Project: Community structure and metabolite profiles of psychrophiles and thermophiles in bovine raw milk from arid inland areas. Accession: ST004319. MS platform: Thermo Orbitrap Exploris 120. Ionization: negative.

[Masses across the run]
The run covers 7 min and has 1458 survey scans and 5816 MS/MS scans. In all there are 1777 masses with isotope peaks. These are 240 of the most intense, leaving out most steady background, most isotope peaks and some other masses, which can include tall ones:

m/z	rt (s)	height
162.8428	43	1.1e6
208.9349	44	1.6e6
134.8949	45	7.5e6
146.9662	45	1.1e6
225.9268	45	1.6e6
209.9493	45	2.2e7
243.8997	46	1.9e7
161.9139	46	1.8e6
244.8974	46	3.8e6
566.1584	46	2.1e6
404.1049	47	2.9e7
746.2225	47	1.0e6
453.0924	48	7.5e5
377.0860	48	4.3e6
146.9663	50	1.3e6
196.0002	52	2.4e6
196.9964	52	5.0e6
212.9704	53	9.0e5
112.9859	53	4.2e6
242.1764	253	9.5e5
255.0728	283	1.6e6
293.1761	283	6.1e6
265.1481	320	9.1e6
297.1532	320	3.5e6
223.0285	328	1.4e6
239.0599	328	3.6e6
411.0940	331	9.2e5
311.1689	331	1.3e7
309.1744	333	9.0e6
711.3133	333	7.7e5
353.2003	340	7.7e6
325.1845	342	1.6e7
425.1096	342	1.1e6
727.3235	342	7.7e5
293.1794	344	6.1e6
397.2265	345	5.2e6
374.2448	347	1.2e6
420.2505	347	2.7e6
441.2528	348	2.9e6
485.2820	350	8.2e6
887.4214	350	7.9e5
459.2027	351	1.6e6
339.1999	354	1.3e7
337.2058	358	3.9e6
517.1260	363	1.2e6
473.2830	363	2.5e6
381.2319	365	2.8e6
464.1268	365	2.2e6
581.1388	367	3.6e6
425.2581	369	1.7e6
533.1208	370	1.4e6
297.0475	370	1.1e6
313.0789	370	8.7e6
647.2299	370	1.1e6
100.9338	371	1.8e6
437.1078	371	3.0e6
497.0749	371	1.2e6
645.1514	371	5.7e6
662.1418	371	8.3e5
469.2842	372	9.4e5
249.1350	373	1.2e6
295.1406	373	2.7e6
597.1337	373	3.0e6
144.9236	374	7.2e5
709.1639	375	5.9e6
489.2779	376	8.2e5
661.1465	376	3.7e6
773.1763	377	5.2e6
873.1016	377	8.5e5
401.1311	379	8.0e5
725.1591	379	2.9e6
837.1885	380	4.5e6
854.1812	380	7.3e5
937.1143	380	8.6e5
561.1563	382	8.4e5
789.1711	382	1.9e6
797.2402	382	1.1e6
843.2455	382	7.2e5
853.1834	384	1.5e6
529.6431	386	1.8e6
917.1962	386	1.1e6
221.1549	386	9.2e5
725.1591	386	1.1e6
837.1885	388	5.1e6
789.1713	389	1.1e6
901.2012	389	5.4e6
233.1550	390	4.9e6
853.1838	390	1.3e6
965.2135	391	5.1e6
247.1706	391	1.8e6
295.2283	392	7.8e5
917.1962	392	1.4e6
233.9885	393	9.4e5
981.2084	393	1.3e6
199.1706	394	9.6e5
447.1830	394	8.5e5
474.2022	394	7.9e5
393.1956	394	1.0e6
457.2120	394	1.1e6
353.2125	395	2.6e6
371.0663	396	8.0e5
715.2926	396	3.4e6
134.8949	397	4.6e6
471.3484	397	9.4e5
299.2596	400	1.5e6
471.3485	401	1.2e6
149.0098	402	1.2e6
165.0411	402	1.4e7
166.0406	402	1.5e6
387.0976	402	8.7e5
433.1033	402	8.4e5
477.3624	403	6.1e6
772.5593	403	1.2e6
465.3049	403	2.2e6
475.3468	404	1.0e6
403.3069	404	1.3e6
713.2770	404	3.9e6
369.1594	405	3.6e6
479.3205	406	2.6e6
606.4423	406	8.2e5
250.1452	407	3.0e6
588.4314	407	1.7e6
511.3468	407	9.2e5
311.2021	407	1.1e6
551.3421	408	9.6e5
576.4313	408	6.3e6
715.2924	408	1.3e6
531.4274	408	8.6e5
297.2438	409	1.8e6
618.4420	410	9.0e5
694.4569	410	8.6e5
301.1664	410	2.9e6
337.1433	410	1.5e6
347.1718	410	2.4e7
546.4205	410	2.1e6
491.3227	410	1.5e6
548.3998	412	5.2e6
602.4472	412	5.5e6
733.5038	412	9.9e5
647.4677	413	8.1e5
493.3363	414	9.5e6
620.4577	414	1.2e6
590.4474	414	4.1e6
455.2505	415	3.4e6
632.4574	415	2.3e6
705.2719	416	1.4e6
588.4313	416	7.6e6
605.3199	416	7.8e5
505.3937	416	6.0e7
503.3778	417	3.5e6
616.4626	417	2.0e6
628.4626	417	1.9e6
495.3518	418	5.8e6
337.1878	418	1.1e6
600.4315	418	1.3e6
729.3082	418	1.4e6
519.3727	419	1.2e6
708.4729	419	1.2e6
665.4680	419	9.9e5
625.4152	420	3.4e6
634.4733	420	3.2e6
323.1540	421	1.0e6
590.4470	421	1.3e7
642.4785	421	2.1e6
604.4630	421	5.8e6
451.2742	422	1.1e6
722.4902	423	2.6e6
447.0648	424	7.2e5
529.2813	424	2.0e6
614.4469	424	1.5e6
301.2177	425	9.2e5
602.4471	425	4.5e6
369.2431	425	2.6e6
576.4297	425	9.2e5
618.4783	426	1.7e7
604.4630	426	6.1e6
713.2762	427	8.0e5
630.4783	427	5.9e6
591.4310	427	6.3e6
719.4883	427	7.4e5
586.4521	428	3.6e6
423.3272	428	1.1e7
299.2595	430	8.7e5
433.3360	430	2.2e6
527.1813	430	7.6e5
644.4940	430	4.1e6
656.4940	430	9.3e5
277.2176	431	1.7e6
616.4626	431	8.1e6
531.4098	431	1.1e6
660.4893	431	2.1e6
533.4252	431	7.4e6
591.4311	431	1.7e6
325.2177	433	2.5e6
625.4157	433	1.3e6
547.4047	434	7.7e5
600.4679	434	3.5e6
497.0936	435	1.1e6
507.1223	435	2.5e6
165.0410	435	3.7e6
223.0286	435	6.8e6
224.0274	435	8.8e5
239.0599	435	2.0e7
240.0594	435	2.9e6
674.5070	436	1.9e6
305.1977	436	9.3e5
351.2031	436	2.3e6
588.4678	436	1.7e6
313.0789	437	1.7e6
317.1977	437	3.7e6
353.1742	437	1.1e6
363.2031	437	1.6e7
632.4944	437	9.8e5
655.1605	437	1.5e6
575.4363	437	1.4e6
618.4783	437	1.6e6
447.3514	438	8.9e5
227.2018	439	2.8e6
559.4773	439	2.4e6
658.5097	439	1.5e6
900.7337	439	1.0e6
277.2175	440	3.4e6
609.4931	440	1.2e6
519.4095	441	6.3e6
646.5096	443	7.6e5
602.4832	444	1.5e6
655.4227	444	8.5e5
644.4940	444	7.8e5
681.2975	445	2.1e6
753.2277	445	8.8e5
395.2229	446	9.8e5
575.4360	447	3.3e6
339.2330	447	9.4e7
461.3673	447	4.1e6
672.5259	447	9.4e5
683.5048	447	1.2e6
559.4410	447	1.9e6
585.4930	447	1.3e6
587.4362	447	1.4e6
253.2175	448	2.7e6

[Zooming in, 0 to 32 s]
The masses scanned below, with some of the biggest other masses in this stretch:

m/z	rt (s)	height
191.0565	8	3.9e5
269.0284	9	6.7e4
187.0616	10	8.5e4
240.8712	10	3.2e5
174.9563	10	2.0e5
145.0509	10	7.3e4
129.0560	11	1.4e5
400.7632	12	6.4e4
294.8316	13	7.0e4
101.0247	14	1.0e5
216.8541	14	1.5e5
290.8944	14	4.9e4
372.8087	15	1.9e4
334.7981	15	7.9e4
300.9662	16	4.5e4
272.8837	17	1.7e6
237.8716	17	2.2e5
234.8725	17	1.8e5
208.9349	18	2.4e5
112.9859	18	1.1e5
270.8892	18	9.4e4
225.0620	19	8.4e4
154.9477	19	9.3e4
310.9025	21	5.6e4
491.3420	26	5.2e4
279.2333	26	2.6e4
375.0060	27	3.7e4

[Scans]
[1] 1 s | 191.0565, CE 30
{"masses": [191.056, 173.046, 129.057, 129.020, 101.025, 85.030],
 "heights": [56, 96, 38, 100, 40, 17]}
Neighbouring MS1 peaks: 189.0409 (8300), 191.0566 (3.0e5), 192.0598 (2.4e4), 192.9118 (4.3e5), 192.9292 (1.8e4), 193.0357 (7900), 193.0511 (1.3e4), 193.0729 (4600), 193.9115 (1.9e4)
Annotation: The ion is C7H11O6-.
Peak formulas, by exact mass: 85.030: C4H5O2-; 101.025: C4H5O3-; 129.020: C5H5O4-; 129.057: C6H9O3-; 173.046: C7H9O5-; 191.056: C7H11O6- precursor

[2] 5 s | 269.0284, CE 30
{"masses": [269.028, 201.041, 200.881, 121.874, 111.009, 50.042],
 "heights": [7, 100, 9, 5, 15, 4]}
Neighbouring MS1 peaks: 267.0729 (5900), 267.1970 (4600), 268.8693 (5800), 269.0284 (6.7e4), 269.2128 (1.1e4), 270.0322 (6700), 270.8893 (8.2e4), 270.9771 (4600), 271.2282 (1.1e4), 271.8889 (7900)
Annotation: The ion is C9H10NaO8-. Another ion of the same compound would help confirm this.
Peak formulas, by exact mass: 111.009: C5H3O3-; 201.041: C8H9O6-; 269.028: C9H10NaO8- precursor

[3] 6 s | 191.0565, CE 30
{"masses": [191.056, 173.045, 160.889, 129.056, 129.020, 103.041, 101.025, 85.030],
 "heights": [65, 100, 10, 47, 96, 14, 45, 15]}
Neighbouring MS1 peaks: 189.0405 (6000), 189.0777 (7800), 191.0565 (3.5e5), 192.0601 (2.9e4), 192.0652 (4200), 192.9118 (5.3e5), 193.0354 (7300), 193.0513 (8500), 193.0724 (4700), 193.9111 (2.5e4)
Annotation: The ion is C7H11O6-.
Peak formulas, by exact mass: 85.030: C4H5O2-; 101.025: C4H5O3-; 103.041: C4H7O3-; 129.020: C5H5O4-; 129.056: C6H9O3-; 173.045: C7H9O5-; 191.056: C7H11O6- precursor

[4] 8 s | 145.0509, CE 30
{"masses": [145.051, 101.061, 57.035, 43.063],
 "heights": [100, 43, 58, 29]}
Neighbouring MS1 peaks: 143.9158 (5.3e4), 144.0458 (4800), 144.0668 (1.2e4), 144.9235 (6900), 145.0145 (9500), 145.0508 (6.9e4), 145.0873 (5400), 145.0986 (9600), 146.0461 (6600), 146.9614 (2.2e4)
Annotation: The ion is C6H9O4-.
Peak formulas, by exact mass: 57.035: C3H5O-; 101.061: C5H9O2-; 145.051: C6H9O4- precursor

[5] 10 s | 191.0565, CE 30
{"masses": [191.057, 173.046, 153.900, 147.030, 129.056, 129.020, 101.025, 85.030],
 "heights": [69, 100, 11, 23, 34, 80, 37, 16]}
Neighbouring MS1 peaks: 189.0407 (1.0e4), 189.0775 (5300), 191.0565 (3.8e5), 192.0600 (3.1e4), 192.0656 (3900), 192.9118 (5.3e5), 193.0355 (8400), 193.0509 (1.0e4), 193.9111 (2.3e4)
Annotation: The ion is C7H11O6-.
Peak formulas, by exact mass: 85.030: C4H5O2-; 101.025: C4H5O3-; 129.020: C5H5O4-; 129.056: C6H9O3-; 147.030: C5H7O5-; 173.046: C7H9O5-; 191.057: C7H11O6- precursor

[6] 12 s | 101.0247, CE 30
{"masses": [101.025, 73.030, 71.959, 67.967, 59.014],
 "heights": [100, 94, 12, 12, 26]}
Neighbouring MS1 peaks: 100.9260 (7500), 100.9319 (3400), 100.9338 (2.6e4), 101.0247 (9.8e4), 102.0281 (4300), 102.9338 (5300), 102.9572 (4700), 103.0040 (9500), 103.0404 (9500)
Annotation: The ion is C4H5O3-.
Peak formulas, by exact mass: 59.014: C2H3O2-; 73.030: C3H5O2-; 101.025: C4H5O3- precursor

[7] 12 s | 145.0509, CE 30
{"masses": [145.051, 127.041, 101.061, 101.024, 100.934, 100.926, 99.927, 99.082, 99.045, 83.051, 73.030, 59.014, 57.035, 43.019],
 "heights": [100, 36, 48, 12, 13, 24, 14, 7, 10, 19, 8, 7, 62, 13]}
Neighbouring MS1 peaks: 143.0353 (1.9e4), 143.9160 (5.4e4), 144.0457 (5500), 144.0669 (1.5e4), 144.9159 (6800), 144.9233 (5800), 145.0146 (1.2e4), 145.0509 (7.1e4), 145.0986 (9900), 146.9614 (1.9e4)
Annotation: The ion is C6H9O4-.
Peak formulas, by exact mass: 43.019: C2H3O-; 57.035: C3H5O-; 59.014: C2H3O2-; 73.030: C3H5O2-; 83.051: C5H7O-; 99.045: C5H7O2-; 101.024: C4H5O3-; 101.061: C5H9O2-; 127.041: C6H7O3-; 145.051: C6H9O4- precursor

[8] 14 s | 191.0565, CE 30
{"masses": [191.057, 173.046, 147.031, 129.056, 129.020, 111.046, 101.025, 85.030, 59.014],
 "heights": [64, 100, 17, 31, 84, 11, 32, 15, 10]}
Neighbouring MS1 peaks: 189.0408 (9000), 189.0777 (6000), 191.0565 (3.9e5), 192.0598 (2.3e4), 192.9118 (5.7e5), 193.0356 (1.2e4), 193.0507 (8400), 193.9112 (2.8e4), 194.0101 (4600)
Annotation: The ion is C7H11O6-.
Peak formulas, by exact mass: 59.014: C2H3O2-; 85.030: C4H5O2-; 101.025: C4H5O3-; 111.046: C6H7O2-; 129.020: C5H5O4-; 129.056: C6H9O3-; 173.046: C7H9O5-; 191.057: C7H11O6- precursor

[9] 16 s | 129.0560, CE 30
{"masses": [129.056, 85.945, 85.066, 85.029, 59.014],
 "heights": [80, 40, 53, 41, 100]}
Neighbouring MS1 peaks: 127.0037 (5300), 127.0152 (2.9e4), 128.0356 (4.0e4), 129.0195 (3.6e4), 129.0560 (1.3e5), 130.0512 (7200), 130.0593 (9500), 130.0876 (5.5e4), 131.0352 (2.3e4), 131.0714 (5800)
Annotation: Ion C6H9O3-, likely [M-H]- of C6H10O3; structure open.
Peak formulas, by exact mass: 59.014: C2H3O2-; 85.029: C4H5O2-; 85.066: C5H9O-; 129.056: C6H9O3- precursor

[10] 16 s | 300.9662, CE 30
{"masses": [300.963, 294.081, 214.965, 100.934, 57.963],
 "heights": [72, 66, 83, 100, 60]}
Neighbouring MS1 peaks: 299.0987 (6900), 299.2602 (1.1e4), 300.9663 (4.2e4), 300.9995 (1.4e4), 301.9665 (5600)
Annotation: Reads as inorganic or metal-containing ion.

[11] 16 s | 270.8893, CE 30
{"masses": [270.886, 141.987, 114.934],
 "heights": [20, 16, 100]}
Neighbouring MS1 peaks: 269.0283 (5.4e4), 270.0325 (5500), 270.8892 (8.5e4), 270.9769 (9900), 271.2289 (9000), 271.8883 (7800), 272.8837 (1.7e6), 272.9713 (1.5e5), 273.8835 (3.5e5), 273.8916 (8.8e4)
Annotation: Reads as inorganic or metal-containing ion.

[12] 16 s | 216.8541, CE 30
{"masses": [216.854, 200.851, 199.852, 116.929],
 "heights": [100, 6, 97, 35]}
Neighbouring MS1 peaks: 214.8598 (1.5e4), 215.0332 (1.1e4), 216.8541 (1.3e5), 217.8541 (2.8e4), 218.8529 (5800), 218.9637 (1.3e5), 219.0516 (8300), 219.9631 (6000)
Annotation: Reads as inorganic or metal-containing ion.

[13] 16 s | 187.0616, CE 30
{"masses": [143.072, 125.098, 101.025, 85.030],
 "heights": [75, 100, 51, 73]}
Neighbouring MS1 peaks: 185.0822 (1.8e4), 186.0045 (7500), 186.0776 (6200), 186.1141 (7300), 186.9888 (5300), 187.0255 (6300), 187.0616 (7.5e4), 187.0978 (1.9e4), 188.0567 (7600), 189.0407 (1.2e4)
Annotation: Ion formula probably C8H11O5-.
Peak formulas, by exact mass: 85.030: C4H5O2-; 101.025: C4H5O3-; 143.072: C7H11O3-

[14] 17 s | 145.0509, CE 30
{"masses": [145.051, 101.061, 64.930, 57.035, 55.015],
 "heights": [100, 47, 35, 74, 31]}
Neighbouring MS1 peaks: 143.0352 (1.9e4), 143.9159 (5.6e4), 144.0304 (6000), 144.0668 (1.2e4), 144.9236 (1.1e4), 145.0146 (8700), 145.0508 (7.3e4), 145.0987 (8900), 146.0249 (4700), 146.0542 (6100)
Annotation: The ion is C6H9O4-.
Peak formulas, by exact mass: 57.035: C3H5O-; 101.061: C5H9O2-; 145.051: C6H9O4- precursor

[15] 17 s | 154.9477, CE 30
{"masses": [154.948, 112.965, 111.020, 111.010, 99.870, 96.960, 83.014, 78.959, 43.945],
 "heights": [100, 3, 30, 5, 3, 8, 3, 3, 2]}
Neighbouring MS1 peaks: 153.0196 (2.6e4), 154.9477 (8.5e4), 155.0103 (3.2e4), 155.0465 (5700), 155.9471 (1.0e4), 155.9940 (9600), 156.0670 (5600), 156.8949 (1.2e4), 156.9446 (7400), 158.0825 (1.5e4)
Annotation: No annotation.

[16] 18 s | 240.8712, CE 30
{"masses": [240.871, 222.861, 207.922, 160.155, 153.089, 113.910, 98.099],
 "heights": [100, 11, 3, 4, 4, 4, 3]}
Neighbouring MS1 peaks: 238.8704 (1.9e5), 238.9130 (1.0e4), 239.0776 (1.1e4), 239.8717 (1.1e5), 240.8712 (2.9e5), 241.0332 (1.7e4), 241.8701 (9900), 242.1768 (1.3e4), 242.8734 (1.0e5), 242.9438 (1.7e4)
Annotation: Reads as inorganic or metal-containing ion. This scan alone may not settle the call.

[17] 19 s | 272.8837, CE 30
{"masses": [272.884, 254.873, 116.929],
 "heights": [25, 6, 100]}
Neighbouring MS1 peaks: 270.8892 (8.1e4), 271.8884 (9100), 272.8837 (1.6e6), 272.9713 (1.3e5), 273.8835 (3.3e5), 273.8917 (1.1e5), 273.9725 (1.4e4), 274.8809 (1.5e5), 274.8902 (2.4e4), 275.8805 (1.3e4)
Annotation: Reads as inorganic or metal-containing ion.

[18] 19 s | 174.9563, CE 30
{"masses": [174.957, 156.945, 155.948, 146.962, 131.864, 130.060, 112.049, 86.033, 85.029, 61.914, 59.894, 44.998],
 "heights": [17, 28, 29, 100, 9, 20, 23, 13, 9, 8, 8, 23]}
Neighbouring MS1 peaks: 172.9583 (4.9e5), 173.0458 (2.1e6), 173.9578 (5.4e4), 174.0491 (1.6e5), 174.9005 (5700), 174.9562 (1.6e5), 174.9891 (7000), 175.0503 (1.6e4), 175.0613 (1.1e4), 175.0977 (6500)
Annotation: Neutral losses: H2O to 156.945, CO to 146.962.

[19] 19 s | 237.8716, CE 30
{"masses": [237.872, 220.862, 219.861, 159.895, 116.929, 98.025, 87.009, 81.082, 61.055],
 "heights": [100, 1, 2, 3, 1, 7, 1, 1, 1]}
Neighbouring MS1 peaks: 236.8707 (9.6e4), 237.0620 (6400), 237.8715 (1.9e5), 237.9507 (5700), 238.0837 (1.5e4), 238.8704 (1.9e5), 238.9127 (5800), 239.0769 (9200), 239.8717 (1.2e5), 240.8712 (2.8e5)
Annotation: Reads as inorganic or metal-containing ion.

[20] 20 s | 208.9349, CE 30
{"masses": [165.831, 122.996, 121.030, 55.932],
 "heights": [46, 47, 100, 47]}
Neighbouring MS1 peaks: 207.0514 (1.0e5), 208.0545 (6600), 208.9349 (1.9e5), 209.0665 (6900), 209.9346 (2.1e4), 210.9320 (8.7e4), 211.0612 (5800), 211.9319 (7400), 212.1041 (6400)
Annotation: Ion formula probably C5H3Cl2N2OS-. This scan alone may not settle the call. Some main peaks are unassigned, so the spectrum may be mixed.

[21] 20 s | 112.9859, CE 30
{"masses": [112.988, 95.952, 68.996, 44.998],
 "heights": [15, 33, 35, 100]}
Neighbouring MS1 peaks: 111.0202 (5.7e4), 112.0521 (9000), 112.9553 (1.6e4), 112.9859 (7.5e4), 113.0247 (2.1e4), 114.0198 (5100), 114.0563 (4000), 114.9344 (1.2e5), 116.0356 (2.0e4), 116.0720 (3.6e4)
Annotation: The ion is C2F3O2-. Some main peaks are unassigned, so the spectrum may be mixed.

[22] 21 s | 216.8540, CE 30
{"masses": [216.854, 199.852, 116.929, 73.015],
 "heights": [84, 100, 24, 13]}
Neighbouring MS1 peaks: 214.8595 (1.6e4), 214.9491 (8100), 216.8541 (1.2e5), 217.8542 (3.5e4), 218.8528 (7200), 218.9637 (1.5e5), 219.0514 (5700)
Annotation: Reads as inorganic or metal-containing ion. This scan alone may not settle the call.

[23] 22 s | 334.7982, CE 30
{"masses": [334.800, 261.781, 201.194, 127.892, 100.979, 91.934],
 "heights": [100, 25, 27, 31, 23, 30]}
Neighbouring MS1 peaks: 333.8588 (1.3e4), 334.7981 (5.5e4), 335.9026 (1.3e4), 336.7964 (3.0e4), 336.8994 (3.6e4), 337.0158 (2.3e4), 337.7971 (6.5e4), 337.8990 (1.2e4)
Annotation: Reads as inorganic or metal-containing ion.

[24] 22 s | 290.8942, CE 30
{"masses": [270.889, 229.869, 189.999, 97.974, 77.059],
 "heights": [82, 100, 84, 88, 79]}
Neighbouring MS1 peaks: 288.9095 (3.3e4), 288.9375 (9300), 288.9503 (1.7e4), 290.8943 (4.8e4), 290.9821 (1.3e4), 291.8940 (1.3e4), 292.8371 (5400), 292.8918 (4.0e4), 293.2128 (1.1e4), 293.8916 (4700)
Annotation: Reads as inorganic or metal-containing ion.

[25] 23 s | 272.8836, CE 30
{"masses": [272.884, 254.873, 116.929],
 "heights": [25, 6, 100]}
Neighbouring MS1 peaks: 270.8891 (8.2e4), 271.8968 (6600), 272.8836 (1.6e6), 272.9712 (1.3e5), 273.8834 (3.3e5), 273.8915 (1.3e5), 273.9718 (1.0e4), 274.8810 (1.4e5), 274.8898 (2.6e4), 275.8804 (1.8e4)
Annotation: Reads as inorganic or metal-containing ion.

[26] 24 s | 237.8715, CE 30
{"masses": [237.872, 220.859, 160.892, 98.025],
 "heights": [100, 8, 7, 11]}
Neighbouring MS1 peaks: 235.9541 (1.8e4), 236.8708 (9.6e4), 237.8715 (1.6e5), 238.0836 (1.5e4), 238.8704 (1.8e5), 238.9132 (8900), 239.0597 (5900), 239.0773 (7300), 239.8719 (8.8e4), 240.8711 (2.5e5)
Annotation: Reads as inorganic or metal-containing ion. This scan alone may not settle the call.

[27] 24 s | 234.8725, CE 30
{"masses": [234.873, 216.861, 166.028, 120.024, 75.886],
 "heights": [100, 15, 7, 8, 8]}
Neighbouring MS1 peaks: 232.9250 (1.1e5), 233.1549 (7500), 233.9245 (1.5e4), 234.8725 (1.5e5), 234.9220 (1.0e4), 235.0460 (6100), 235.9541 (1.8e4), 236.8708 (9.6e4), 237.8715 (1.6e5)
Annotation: Reads as inorganic or metal-containing ion. This scan alone may not settle the call.

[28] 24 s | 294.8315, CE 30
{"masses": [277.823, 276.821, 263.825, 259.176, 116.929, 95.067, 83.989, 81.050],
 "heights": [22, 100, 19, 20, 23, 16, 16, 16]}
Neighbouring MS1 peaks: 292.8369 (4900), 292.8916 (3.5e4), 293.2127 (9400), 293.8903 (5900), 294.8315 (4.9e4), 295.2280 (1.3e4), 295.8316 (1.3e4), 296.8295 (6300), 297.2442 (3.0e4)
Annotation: Reads as inorganic or metal-containing ion.

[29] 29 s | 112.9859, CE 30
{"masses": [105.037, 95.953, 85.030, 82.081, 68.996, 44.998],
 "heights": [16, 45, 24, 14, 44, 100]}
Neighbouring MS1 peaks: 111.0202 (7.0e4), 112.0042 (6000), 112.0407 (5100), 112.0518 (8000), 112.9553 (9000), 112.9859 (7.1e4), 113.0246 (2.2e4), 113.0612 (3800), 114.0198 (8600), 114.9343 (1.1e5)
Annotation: The ion is C2F3O2-. Some main peaks are unassigned, so the spectrum may be mixed.

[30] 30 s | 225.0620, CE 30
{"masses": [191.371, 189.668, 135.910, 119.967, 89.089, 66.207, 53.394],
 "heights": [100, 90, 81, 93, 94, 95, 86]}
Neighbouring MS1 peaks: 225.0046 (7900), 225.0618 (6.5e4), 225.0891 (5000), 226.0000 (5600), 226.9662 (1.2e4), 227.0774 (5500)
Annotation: The ion is C7H13O8-. This scan alone may not settle the call. Some main peaks are unassigned, so the spectrum may be mixed.

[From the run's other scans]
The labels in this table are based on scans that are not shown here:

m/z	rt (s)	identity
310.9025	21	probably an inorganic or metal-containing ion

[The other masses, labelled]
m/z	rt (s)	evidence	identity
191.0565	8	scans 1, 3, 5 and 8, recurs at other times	C7H11O6- (perhaps background, or a peak's tail)
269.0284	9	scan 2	probably C9H10NaO8-
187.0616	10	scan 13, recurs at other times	tentatively C8H11O5- (perhaps background, or a peak's tail)
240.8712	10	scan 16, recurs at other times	probably an inorganic or metal-containing ion (perhaps background, or a peak's tail)
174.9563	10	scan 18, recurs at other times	not assigned (perhaps background, or a peak's tail)
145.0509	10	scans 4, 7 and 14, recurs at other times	C6H9O4- (perhaps background, or a peak's tail)
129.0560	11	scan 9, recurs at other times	probably C6H10O3 [M-H]- (perhaps background, or a peak's tail)
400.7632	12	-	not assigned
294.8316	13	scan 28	probably an inorganic or metal-containing ion
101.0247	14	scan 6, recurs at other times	C4H5O3- (perhaps background, or a peak's tail)
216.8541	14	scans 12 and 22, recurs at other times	probably an inorganic or metal-containing ion (perhaps background, or a peak's tail)
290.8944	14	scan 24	probably an inorganic or metal-containing ion
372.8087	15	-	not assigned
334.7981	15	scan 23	probably an inorganic or metal-containing ion
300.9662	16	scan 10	probably an inorganic or metal-containing ion
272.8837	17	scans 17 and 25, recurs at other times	probably an inorganic or metal-containing ion (perhaps background, or a peak's tail)
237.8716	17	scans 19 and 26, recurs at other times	probably an inorganic or metal-containing ion (perhaps background, or a peak's tail)
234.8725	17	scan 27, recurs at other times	probably an inorganic or metal-containing ion (perhaps background, or a peak's tail)
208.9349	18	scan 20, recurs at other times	tentatively C5H3Cl2N2OS- (the spectrum may be mixed) (perhaps background, or a peak's tail)
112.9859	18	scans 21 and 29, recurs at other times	probably C2F3O2- (the spectrum may be mixed) (perhaps background, or a peak's tail)
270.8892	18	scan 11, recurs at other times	probably an inorganic or metal-containing ion (perhaps background, or a peak's tail)
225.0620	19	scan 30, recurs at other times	probably C7H13O8- (the spectrum may be mixed) (perhaps background, or a peak's tail)
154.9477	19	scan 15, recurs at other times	not assigned (perhaps background, or a peak's tail)
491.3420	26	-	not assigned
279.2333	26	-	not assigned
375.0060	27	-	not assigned